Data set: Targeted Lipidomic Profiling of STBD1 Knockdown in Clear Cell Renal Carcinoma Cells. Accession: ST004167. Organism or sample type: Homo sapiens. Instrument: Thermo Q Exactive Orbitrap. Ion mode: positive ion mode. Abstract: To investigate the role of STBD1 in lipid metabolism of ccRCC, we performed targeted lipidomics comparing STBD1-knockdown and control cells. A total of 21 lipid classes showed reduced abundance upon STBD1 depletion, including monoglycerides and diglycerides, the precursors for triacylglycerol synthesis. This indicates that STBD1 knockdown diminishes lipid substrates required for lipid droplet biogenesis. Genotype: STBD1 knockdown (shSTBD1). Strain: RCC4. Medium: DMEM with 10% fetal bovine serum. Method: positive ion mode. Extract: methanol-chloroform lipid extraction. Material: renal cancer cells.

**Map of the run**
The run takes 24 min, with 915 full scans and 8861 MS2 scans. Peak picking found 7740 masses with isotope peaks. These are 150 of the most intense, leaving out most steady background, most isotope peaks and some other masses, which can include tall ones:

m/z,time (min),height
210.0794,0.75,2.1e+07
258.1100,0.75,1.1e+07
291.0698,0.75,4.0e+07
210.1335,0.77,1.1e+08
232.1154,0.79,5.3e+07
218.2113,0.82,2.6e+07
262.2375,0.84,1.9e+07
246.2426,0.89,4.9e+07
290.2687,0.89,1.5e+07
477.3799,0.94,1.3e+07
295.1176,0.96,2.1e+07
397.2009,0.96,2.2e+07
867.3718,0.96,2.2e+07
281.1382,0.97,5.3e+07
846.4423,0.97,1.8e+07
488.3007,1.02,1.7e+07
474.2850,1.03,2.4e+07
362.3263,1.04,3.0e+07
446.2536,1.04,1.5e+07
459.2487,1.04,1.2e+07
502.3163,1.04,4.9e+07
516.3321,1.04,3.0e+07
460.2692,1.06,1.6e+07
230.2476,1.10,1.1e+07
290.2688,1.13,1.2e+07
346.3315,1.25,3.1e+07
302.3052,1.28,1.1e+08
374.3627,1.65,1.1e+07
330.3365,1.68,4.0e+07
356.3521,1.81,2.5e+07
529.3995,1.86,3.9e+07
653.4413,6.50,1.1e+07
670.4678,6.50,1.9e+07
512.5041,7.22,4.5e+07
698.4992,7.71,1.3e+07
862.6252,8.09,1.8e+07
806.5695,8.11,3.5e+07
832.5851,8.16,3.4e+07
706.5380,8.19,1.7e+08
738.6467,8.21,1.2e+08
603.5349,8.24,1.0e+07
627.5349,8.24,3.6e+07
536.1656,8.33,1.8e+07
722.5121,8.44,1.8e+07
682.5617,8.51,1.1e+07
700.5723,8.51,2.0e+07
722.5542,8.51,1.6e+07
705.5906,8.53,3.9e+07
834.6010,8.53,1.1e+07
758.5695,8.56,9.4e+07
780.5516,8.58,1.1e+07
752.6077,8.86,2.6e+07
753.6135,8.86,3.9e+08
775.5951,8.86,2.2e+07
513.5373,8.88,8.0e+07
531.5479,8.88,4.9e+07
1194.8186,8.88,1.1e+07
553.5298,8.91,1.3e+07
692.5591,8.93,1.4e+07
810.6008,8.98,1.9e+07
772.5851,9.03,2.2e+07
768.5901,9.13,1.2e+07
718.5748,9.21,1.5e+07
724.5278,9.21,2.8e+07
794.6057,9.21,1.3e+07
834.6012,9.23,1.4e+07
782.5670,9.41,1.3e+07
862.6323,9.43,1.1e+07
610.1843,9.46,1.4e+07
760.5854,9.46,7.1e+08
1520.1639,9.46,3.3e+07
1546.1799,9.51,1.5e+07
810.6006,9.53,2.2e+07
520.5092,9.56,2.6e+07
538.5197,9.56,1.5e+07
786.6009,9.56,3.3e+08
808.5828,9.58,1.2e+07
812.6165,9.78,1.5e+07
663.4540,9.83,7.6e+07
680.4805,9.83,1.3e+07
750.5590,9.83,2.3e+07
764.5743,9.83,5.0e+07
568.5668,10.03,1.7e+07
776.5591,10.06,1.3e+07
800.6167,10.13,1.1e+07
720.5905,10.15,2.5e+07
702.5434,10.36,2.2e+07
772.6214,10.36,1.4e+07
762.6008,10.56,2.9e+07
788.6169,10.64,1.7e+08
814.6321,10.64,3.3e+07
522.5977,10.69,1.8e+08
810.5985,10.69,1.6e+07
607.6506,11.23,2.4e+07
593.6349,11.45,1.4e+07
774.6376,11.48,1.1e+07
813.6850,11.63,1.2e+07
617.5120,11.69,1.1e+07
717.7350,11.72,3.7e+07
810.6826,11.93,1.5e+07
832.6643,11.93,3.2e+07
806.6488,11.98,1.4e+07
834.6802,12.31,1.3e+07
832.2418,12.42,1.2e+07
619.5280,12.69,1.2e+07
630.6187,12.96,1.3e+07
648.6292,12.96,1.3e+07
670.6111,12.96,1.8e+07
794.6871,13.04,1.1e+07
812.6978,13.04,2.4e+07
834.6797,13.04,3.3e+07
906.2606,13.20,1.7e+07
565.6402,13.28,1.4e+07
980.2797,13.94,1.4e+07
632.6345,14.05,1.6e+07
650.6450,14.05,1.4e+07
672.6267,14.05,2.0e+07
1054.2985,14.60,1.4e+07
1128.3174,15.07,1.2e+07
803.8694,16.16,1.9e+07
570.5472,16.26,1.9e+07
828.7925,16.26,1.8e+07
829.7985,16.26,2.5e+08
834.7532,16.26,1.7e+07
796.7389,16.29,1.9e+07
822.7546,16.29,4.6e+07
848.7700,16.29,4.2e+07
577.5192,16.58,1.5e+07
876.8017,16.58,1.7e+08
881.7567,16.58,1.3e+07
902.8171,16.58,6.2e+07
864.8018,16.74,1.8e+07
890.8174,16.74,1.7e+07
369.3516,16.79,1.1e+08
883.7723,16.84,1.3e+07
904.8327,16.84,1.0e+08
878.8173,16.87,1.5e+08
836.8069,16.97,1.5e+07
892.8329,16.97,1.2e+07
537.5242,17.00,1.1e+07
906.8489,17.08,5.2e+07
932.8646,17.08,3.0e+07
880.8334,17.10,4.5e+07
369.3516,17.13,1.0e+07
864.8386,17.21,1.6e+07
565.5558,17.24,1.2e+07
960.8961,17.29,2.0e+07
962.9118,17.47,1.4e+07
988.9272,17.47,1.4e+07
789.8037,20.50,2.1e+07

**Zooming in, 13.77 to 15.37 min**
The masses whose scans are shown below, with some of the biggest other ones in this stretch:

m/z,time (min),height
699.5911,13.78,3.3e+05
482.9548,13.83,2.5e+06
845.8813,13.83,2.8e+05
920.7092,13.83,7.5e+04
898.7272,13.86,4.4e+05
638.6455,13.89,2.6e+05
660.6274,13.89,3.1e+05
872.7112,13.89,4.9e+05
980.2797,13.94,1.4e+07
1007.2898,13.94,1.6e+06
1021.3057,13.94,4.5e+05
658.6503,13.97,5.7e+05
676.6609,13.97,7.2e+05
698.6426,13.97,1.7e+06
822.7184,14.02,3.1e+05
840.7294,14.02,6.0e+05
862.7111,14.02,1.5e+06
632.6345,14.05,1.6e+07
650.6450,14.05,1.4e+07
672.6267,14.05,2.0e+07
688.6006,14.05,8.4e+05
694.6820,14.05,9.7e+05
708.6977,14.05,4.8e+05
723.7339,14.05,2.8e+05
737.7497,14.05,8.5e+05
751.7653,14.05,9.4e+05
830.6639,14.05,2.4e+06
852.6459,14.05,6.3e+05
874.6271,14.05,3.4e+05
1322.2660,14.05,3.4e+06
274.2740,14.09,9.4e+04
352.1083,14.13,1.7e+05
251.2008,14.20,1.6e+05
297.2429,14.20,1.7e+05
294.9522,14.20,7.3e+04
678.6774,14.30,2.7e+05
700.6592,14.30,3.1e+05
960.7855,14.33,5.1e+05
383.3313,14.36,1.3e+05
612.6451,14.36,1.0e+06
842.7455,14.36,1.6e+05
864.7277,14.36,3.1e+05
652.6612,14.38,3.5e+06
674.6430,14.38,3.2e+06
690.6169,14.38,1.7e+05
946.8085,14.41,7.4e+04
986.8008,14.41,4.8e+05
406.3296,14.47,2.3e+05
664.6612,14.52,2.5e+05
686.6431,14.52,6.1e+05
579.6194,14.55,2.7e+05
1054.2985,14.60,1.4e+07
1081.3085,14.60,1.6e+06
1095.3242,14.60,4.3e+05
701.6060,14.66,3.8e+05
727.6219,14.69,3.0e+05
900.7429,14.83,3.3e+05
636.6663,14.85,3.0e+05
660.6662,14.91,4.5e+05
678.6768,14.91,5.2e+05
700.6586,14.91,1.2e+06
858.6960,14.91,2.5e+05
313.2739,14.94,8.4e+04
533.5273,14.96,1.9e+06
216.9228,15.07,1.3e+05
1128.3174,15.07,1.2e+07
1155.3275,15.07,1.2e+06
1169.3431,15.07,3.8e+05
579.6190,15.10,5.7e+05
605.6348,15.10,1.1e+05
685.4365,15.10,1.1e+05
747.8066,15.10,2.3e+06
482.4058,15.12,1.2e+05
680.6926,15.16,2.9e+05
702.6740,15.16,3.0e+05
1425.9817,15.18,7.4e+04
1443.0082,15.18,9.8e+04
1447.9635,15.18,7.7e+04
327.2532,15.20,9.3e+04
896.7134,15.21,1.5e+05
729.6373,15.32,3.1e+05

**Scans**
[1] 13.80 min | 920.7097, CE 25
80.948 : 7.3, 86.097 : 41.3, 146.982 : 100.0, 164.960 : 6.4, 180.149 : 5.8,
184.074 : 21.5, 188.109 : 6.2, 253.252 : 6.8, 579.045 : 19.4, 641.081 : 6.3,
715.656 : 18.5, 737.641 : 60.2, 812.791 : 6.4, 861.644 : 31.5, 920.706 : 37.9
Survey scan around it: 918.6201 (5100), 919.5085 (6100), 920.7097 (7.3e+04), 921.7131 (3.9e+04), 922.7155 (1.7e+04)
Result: Ion formula probably C52H100NNaO8P+.
Fragment ions: 86.097 C5H12N+ | 146.982 C2H5NaO4P+ | 164.960 C3H2O6P+ | 920.706 C52H100NNaO8P+ precursor

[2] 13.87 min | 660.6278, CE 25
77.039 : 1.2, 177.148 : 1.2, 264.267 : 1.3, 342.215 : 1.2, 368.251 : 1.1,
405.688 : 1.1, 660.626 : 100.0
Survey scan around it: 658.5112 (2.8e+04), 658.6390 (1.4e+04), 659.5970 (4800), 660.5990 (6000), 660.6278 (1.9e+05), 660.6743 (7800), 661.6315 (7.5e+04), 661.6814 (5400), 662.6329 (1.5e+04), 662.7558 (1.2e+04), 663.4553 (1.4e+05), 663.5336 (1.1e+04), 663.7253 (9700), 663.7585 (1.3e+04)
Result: Ion formula C41H83NNaO3+; adduct and structure open. This ion alone may not settle the call.

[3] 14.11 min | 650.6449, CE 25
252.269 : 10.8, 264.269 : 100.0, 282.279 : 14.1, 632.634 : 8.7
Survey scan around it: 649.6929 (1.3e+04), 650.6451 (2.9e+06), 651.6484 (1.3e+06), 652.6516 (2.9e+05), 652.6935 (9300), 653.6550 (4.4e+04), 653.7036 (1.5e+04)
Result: Cer 18:1;O2/24:0, C42H83NO3, [M+H]+; ceramide by its class-specific fragments. Double-bond positions are not determined.
Fragment ions: 252.269 C17H34N+

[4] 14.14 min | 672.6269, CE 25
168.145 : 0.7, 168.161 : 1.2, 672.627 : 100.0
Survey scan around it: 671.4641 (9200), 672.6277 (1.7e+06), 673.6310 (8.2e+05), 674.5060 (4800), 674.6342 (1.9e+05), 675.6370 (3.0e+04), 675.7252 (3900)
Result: Elutes with scan 3, and together they fit one molecule, C42H83NO3, as [M+H]+ there and [M+Na]+ here. The ion is then C42H83NNaO3+.

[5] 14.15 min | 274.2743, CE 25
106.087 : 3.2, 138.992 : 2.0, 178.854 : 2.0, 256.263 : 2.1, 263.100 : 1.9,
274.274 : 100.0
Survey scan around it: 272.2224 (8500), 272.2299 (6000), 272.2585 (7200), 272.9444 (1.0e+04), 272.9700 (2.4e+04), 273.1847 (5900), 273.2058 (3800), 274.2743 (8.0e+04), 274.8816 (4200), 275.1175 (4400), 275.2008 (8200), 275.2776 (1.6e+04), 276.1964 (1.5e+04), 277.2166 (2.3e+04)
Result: Ion formula C16H36NO2+; adduct and structure open.

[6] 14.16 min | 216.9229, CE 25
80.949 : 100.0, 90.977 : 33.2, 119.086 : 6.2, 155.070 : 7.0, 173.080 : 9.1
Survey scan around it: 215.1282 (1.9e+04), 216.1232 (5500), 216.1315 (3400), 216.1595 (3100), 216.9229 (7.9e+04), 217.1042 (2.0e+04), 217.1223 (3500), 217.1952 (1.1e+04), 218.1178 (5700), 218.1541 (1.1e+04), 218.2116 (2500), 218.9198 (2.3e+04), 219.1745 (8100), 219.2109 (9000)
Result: Likely salt cluster ion: C2O2ClF3Na3+.

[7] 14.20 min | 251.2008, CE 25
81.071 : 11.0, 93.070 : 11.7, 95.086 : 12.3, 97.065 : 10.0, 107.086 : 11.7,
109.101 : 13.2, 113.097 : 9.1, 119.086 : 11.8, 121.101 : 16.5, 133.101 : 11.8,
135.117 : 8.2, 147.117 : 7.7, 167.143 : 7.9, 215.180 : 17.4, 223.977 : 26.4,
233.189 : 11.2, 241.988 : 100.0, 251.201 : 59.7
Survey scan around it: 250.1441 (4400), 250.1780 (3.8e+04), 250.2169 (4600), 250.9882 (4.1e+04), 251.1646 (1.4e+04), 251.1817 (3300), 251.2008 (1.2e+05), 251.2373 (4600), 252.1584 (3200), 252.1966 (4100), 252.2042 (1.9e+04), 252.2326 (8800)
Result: Ion formula C16H27O2+; adduct and structure open.

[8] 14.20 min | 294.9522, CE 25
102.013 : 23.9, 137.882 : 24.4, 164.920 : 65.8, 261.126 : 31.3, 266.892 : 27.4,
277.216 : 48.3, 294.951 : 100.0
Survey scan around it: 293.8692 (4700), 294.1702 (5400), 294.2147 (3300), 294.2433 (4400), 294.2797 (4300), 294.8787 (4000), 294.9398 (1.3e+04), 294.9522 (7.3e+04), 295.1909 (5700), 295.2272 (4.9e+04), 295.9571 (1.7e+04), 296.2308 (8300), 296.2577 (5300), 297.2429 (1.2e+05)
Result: Reads as inorganic or metal-containing ion. The spectrum may be mixed.

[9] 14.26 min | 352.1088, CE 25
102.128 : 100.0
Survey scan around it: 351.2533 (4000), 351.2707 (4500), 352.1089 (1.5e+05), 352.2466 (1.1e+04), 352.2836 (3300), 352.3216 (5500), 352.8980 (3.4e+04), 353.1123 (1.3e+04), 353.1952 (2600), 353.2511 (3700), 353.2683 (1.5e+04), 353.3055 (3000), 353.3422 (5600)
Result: Low-mass fragments fit 102.128 C6H16N+. Ranked ion formulas (unconfirmed): C9H22NO13+ 0.66.

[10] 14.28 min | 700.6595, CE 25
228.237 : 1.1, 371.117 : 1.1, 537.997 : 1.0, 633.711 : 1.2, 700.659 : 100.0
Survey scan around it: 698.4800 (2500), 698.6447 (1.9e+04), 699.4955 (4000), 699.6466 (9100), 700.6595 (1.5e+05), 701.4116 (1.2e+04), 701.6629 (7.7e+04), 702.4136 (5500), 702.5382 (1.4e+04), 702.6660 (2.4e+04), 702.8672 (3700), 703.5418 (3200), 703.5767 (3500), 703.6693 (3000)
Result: Ion formula C44H87NNaO3+; adduct and structure open. This ion alone may not settle the call.

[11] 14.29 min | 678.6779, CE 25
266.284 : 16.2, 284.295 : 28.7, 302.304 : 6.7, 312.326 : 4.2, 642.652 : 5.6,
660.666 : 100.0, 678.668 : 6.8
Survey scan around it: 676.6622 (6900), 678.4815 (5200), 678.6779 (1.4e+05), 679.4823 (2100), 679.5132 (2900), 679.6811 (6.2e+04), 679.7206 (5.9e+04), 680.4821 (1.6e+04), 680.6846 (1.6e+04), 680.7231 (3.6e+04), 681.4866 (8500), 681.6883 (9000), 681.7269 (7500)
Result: Ion formula C44H88NO3+; adduct and structure open.

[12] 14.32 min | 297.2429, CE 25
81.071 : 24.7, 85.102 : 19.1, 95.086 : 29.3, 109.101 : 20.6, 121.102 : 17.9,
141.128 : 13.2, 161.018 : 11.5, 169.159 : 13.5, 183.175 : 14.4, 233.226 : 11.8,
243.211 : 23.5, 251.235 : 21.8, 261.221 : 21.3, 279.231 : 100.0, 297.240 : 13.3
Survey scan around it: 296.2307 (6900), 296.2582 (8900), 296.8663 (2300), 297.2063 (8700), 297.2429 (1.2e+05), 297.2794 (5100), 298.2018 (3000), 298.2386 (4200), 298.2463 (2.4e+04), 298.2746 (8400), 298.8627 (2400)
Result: Ion formula C18H33O3+; adduct and structure open.

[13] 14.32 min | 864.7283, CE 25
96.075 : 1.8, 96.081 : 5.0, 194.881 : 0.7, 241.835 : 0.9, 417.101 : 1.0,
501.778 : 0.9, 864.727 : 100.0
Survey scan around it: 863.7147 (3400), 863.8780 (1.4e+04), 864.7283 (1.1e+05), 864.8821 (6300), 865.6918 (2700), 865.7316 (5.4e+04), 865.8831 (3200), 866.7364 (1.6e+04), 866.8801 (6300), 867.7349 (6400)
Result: Ion formula C50H99NNaO8+; adduct and structure open. This ion alone may not settle the call.

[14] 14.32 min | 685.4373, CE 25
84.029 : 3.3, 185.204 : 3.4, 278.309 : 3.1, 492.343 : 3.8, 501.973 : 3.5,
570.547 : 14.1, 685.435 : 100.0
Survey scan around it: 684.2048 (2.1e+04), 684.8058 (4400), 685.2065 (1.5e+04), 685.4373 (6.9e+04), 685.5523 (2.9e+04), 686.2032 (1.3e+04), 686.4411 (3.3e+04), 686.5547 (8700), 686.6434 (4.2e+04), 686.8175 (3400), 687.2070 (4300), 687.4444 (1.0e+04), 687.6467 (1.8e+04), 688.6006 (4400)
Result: Ion formula C42H63NaO4P+; adduct and structure open. This ion alone may not settle the call.

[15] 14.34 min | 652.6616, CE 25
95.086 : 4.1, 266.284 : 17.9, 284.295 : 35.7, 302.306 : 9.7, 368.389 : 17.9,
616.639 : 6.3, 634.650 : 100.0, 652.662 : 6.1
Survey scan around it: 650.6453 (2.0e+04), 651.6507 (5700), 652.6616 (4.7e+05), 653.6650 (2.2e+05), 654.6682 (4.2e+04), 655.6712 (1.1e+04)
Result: Ion formula C42H86NO3+; adduct and structure open.

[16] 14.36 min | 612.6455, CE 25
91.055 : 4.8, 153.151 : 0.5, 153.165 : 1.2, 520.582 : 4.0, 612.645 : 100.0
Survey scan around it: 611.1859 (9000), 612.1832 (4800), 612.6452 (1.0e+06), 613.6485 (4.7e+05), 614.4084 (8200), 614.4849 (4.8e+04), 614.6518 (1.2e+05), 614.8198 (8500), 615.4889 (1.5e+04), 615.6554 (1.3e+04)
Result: C43H82N+; most likely C43H82N as [M]+. No structure assigned. Class: Benzene and substituted derivatives.
Fragment ions: 91.055 C7H7+ | 153.165 C11H21+ | 612.645 C43H82N+ precursor
Candidates for C43H82N [M]+, with the chance of each: benzyl(tridodecyl)azanium, CCCCCCCCCCCC[N+](CCCCCCCCCCCC)(CCCCCCCCCCCC)Cc1ccccc1 0.06 | CCCCCCCCCCCCCCCCCC[N+](C)(CCCCCCCCCCCCCCCCC)Cc1ccccc1 (in silico) 0.05 | CCCCCCCCCCCCCCCCCCCCCCCCCCCCCCCCCC[N+](C)(C)Cc1ccccc1 (in silico) 0.03 | not listed 0.86

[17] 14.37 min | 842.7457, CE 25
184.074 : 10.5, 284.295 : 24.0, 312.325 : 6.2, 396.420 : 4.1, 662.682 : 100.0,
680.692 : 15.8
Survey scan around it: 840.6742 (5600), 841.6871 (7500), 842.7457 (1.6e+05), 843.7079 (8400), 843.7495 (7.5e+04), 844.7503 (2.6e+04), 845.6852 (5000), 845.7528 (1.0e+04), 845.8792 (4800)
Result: Ion formula C50H100NO8+; adduct and structure open.

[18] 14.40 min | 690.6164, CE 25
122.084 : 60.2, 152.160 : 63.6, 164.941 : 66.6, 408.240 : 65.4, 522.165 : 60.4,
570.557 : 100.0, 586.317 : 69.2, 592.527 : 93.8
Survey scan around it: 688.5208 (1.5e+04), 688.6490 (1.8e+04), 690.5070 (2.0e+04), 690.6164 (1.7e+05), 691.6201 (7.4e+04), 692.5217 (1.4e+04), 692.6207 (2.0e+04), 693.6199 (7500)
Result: Appears at about the same time as scan 15, and the two masses fit one molecule, C42H85NO3, as [M+H]+ there and [M+K]+ here. The ion is then C42H85KNO3+.

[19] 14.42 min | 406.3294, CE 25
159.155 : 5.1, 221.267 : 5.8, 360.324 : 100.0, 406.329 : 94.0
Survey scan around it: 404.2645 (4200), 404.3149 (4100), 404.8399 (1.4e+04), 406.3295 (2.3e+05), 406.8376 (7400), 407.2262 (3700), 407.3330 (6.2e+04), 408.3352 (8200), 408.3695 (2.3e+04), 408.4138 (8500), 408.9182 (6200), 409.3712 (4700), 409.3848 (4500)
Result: Ion formula probably C23H45NNaO3+.

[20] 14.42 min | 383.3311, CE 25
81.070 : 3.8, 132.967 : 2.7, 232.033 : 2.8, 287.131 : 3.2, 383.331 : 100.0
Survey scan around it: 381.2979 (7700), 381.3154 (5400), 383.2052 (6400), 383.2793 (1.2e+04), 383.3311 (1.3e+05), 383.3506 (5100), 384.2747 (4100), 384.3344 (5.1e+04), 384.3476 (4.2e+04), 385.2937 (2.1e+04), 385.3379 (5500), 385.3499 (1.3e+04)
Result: Ion formula probably C27H43O+.

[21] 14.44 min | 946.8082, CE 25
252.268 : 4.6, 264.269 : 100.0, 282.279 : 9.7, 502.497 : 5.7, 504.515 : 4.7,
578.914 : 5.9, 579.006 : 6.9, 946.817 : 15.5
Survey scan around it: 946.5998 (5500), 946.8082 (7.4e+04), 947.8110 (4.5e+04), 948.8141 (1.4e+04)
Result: Ion formula probably C58H108NO8+.

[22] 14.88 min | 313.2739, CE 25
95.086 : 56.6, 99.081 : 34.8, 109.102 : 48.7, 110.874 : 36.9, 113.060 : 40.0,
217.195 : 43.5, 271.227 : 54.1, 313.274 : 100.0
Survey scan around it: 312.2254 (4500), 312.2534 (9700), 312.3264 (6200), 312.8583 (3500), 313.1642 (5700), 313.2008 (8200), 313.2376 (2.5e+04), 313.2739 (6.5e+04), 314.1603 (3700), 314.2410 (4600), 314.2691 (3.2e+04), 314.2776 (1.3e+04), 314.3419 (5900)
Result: Ion formula C19H37O3+; adduct and structure open.
Fragment ions: 95.086 C7H11+ | 99.081 C6H11O+ | 109.102 C8H13+ | 113.060 C6H9O2+ | 313.274 C19H37O3+ precursor
Candidates for C19H36O3 [M+H]+, with the chance of each: Methyl 3-oxooctadecanoate, CCCCCCCCCCCCCCCC(=O)CC(=O)OC 0.09 | propyl 6-oxohexadecanoate, CCCCCCCCCCC(=O)CCCCC(=O)OCCC 0.07 | 3-oxo-nonadecanoic acid, CCCCCCCCCCCCCCCCC(=O)CC(=O)O 0.05 | methyl 3-pentadecyloxirane-2-carboxylate, CCCCCCCCCCCCCCCC1OC1C(=O)OC 0.03 | not listed 0.76

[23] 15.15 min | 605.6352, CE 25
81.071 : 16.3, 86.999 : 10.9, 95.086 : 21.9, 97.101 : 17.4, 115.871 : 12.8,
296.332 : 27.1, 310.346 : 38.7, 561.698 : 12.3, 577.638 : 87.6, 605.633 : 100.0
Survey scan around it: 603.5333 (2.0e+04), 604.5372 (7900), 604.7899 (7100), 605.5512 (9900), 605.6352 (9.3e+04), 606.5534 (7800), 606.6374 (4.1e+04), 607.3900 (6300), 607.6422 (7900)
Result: Low-mass fragments fit 97.101 C7H13+, 95.086 C7H11+, 81.071 C6H9+.

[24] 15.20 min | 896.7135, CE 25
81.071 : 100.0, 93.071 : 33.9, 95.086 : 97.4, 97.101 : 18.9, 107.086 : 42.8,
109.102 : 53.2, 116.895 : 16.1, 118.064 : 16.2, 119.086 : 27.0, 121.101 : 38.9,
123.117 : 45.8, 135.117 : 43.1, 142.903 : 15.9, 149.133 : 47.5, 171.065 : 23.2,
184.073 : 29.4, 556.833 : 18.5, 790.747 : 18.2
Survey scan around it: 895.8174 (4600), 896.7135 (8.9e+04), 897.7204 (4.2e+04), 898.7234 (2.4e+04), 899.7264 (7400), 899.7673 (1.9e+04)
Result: Low-mass fragments fit 123.117 C9H15+, 121.101 C9H13+, 119.086 C9H11+, 109.102 C8H13+, 107.086 C8H11+, 95.086 C7H11+, 93.071 C7H9+, 81.071 C6H9+.

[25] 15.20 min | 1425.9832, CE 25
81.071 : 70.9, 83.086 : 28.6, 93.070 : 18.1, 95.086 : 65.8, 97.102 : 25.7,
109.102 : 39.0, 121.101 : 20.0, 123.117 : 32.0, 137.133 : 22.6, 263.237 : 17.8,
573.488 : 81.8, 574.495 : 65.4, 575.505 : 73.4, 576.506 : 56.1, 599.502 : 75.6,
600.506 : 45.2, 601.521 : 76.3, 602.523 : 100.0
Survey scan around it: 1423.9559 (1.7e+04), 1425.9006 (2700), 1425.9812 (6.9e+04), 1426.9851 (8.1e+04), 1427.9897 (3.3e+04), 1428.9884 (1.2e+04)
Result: Low-mass fragments fit 137.133 C10H17+, 109.102 C8H13+, 97.102 C7H13+, 95.086 C7H11+, 93.070 C7H9+, 83.086 C6H11+, 81.071 C6H9+.

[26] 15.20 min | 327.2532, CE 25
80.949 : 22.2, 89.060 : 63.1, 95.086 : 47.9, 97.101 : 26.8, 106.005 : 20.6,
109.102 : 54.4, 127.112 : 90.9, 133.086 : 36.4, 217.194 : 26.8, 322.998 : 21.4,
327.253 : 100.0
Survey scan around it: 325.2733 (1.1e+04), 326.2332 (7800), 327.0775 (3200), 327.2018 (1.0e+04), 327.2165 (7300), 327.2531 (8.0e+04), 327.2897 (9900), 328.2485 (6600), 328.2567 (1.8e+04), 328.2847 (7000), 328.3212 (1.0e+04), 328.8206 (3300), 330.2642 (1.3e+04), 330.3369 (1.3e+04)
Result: Ion formula C19H35O4+; adduct and structure open.
Fragment ions: 95.086 C7H11+ | 97.101 C7H13+ | 109.102 C8H13+ | 127.112 C8H15O+ | 327.253 C19H35O4+ precursor

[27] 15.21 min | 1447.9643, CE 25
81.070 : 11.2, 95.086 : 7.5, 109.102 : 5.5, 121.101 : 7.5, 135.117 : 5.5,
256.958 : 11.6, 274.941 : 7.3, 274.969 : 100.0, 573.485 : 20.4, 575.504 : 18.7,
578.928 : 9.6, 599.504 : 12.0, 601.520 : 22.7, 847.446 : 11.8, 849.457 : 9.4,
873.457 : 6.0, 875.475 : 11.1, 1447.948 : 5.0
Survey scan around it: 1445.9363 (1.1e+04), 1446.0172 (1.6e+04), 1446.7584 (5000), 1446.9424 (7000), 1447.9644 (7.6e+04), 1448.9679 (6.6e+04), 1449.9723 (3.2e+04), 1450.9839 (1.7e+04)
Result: Likely the lipid CL 70:6 (C79H142O17P2, [M+Na]+). This ion alone may not settle the call.
Fragment ions: 81.070 C6H9+ | 95.086 C7H11+ | 109.102 C8H13+ | 121.101 C9H13+ | 135.117 C10H15+

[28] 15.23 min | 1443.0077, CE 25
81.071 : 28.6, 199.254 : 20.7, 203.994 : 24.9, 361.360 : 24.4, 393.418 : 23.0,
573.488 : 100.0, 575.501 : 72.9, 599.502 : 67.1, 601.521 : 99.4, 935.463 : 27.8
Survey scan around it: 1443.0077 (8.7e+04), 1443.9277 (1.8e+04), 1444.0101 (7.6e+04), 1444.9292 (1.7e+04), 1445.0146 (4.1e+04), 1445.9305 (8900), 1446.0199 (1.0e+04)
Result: Elutes with scan 27, and together they fit one molecule, C79H142O17P2, as [M+Na]+ there and [M+NH4]+ here. So this ion is probably C79H146NO17P2+.

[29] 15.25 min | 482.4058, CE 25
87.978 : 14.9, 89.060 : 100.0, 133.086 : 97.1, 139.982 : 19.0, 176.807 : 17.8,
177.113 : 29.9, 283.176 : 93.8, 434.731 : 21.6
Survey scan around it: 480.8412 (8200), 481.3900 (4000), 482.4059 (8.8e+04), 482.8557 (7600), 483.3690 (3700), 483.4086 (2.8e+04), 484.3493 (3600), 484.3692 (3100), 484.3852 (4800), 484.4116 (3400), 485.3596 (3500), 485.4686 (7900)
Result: C25H56NO7+; most likely C25H52O7 as [M+NH4]+. No structure assigned. Class: Organooxygen compounds.
Fragment ions: 283.176 C12H27O7+
Candidates for C25H52O7 [M+NH4]+, with the chance of each: CCCCCCCCCCCCCOCCOCCOCCOCCOCCOCCO 0.28 | CCCCCCCCCCCC(C)OCCOCCOCCOCCOCCOCCO (in silico) 0.06 | not listed 0.66

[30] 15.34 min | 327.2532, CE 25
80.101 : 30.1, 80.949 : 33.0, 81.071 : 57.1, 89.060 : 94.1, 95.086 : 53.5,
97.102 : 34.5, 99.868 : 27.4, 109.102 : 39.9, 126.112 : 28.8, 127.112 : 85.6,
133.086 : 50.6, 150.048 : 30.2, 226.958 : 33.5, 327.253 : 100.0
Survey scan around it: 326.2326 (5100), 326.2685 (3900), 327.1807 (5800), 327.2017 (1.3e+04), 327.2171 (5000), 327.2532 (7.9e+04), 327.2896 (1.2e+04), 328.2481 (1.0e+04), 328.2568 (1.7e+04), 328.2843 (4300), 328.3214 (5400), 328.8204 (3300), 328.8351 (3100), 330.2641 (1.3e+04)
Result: Ion formula C19H35O4+; adduct and structure open.
Fragment ions: 81.071 C6H9+ | 95.086 C7H11+ | 97.102 C7H13+ | 109.102 C8H13+ | 127.112 C8H15O+ | 327.253 C19H35O4+ precursor

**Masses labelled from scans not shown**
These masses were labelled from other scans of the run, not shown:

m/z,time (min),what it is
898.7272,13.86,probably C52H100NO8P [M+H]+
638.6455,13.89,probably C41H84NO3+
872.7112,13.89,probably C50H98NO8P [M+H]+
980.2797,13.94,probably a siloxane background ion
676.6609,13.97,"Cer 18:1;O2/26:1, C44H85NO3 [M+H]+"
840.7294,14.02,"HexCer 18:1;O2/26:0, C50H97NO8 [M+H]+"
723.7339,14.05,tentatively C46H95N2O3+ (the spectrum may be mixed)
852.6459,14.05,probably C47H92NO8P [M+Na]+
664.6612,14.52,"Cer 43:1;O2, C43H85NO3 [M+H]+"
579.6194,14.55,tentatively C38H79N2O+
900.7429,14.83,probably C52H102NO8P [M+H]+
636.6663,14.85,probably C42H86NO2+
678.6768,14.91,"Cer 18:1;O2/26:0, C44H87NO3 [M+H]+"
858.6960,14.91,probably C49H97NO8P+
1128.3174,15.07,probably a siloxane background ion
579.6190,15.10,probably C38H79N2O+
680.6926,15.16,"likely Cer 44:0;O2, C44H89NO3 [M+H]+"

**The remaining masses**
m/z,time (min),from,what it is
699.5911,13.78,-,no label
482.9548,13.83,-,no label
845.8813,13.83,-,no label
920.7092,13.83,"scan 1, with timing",probably [M+Na]+ of the molecule that gives 898.7272 (C52H100NO8P)
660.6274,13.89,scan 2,probably C41H83NNaO3+
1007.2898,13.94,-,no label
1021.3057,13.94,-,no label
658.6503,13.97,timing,probably [M+H-H2O]+ of the molecule that gives 676.6609 (Cer 18:1;O2/26:1)
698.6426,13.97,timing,probably [M+Na]+ of the molecule that gives 676.6609 (Cer 18:1;O2/26:1)
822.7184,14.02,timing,probably [M+H-H2O]+ of the molecule that gives 840.7294 (HexCer 18:1;O2/26:0)
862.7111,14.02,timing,probably [M+Na]+ of the molecule that gives 840.7294 (HexCer 18:1;O2/26:0)
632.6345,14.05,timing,probably [M+H-H2O]+ of the molecule that gives 650.6450 (Cer 18:1;O2/24:0)
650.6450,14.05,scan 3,"Cer 18:1;O2/24:0, C42H83NO3 [M+H]+"
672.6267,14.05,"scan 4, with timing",probably [M+Na]+ of the molecule that gives 650.6450 (Cer 18:1;O2/24:0)
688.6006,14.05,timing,probably [M+K]+ of the molecule that gives 650.6450 (Cer 18:1;O2/24:0)
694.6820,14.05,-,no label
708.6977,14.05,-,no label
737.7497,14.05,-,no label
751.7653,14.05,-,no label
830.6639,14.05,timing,probably [M+H]+ of the molecule that gives 852.6459 (C47H92NO8P)
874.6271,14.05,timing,probably [M+2Na-H]+ of the molecule that gives 852.6459 (C47H92NO8P)
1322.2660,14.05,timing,probably [2M+Na]+ of the molecule that gives 650.6450 (Cer 18:1;O2/24:0)
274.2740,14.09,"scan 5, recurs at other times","probably C16H36NO2+ (perhaps background, or a peak's tail)"
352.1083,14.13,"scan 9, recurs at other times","no label (perhaps background, or a peak's tail)"
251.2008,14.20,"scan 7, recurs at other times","probably C16H27O2+ (perhaps background, or a peak's tail)"
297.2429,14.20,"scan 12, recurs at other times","probably C18H33O3+ (perhaps background, or a peak's tail)"
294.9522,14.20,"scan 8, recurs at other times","probably an inorganic or metal-containing ion (perhaps background, or a peak's tail)"
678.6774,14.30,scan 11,probably C44H88NO3+
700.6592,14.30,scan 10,probably C44H87NNaO3+
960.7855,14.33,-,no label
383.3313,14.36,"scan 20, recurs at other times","tentatively C27H43O+ (perhaps background, or a peak's tail)"
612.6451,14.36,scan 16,probably C43H82N [M]+
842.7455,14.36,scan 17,probably C50H100NO8+
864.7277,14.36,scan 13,probably C50H99NNaO8+
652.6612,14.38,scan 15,"probably C42H86NO3+, which with 674.6430 and 690.6169 fits [M+H]+ of C42H85NO3"
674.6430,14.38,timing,probably [M+Na]+ of the molecule that gives 652.6612 (C42H85NO3)
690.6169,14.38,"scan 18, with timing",probably [M+K]+ of the molecule that gives 652.6612 (C42H85NO3)
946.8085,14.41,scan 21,tentatively C58H108NO8+
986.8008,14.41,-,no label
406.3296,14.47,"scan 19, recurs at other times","tentatively C23H45NNaO3+ (perhaps background, or a peak's tail)"
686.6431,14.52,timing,probably [M+Na]+ of the molecule that gives 664.6612 (Cer 43:1;O2)
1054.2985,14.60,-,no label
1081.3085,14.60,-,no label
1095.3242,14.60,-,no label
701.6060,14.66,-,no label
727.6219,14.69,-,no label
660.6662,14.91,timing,probably [M+H-H2O]+ of the molecule that gives 678.6768 (Cer 18:1;O2/26:0)
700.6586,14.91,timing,probably [M+Na]+ of the molecule that gives 678.6768 (Cer 18:1;O2/26:0)
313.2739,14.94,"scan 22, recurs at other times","C19H37O3+ (perhaps background, or a peak's tail)"
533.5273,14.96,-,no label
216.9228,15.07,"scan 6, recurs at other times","probably a salt cluster ion (perhaps background, or a peak's tail)"
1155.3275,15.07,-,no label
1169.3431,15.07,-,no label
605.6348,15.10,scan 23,no label
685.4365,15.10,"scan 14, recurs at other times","probably C42H63NaO4P+ (perhaps background, or a peak's tail)"
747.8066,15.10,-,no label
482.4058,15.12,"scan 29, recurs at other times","probably C25H52O7 [M+NH4]+ (perhaps background, or a peak's tail)"
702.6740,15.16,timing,probably [M+Na]+ of the molecule that gives 680.6926 (likely Cer 44:0;O2)
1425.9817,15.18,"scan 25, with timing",probably [M+H]+ of the molecule that gives 1447.9635 (likely CL 70:6)
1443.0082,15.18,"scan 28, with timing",probably [M+NH4]+ of the molecule that gives 1447.9635 (likely CL 70:6)
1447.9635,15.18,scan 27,"likely CL 70:6, C79H142O17P2 [M+Na]+"
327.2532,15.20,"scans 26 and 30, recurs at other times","C19H35O4+ (perhaps background, or a peak's tail)"
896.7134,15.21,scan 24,no label
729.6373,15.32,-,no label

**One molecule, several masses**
- At 13.86 min, 2 masses probably come from one molecule, C52H100NO8P: 898.7272 [M+H]+ and 920.7092 [M+Na]+.
- At 13.97 min, 3 masses probably come from one molecule, Cer 18:1;O2/26:1 (C44H85NO3): 676.6609 [M+H]+, 698.6426 [M+Na]+ and 658.6503 [M+H-H2O]+.
- At 14.02 min, 3 masses probably come from one molecule, HexCer 18:1;O2/26:0 (C50H97NO8): 840.7294 [M+H]+, 862.7111 [M+Na]+ and 822.7184 [M+H-H2O]+.
- At 14.05 min, 5 masses probably come from one molecule, Cer 18:1;O2/24:0 (C42H83NO3): 650.6450 [M+H]+, 672.6267 [M+Na]+, 688.6006 [M+K]+, 632.6345 [M+H-H2O]+ and 1322.2660 [2M+Na]+.
- At 14.05 min, 3 masses probably come from one molecule, C47H92NO8P: 852.6459 [M+Na]+, 830.6639 [M+H]+ and 874.6271 [M+2Na-H]+.
- At 14.38 min, 3 masses probably come from one molecule, C42H85NO3: 652.6612 [M+H]+, 674.6430 [M+Na]+ and 690.6169 [M+K]+.
- At 14.52 min, 2 masses probably come from one molecule, Cer 43:1;O2 (C43H85NO3): 664.6612 [M+H]+ and 686.6431 [M+Na]+.
- At 14.91 min, 3 masses probably come from one molecule, Cer 18:1;O2/26:0 (C44H87NO3): 678.6768 [M+H]+, 700.6586 [M+Na]+ and 660.6662 [M+H-H2O]+.
- At 15.16 min, 2 masses probably come from one molecule, likely Cer 44:0;O2 (C44H89NO3): 680.6926 [M+H]+ and 702.6740 [M+Na]+.
- At 15.18 min, 3 masses probably come from one molecule, likely CL 70:6 (C79H142O17P2): 1447.9635 [M+Na]+, 1425.9817 [M+H]+ and 1443.0082 [M+NH4]+.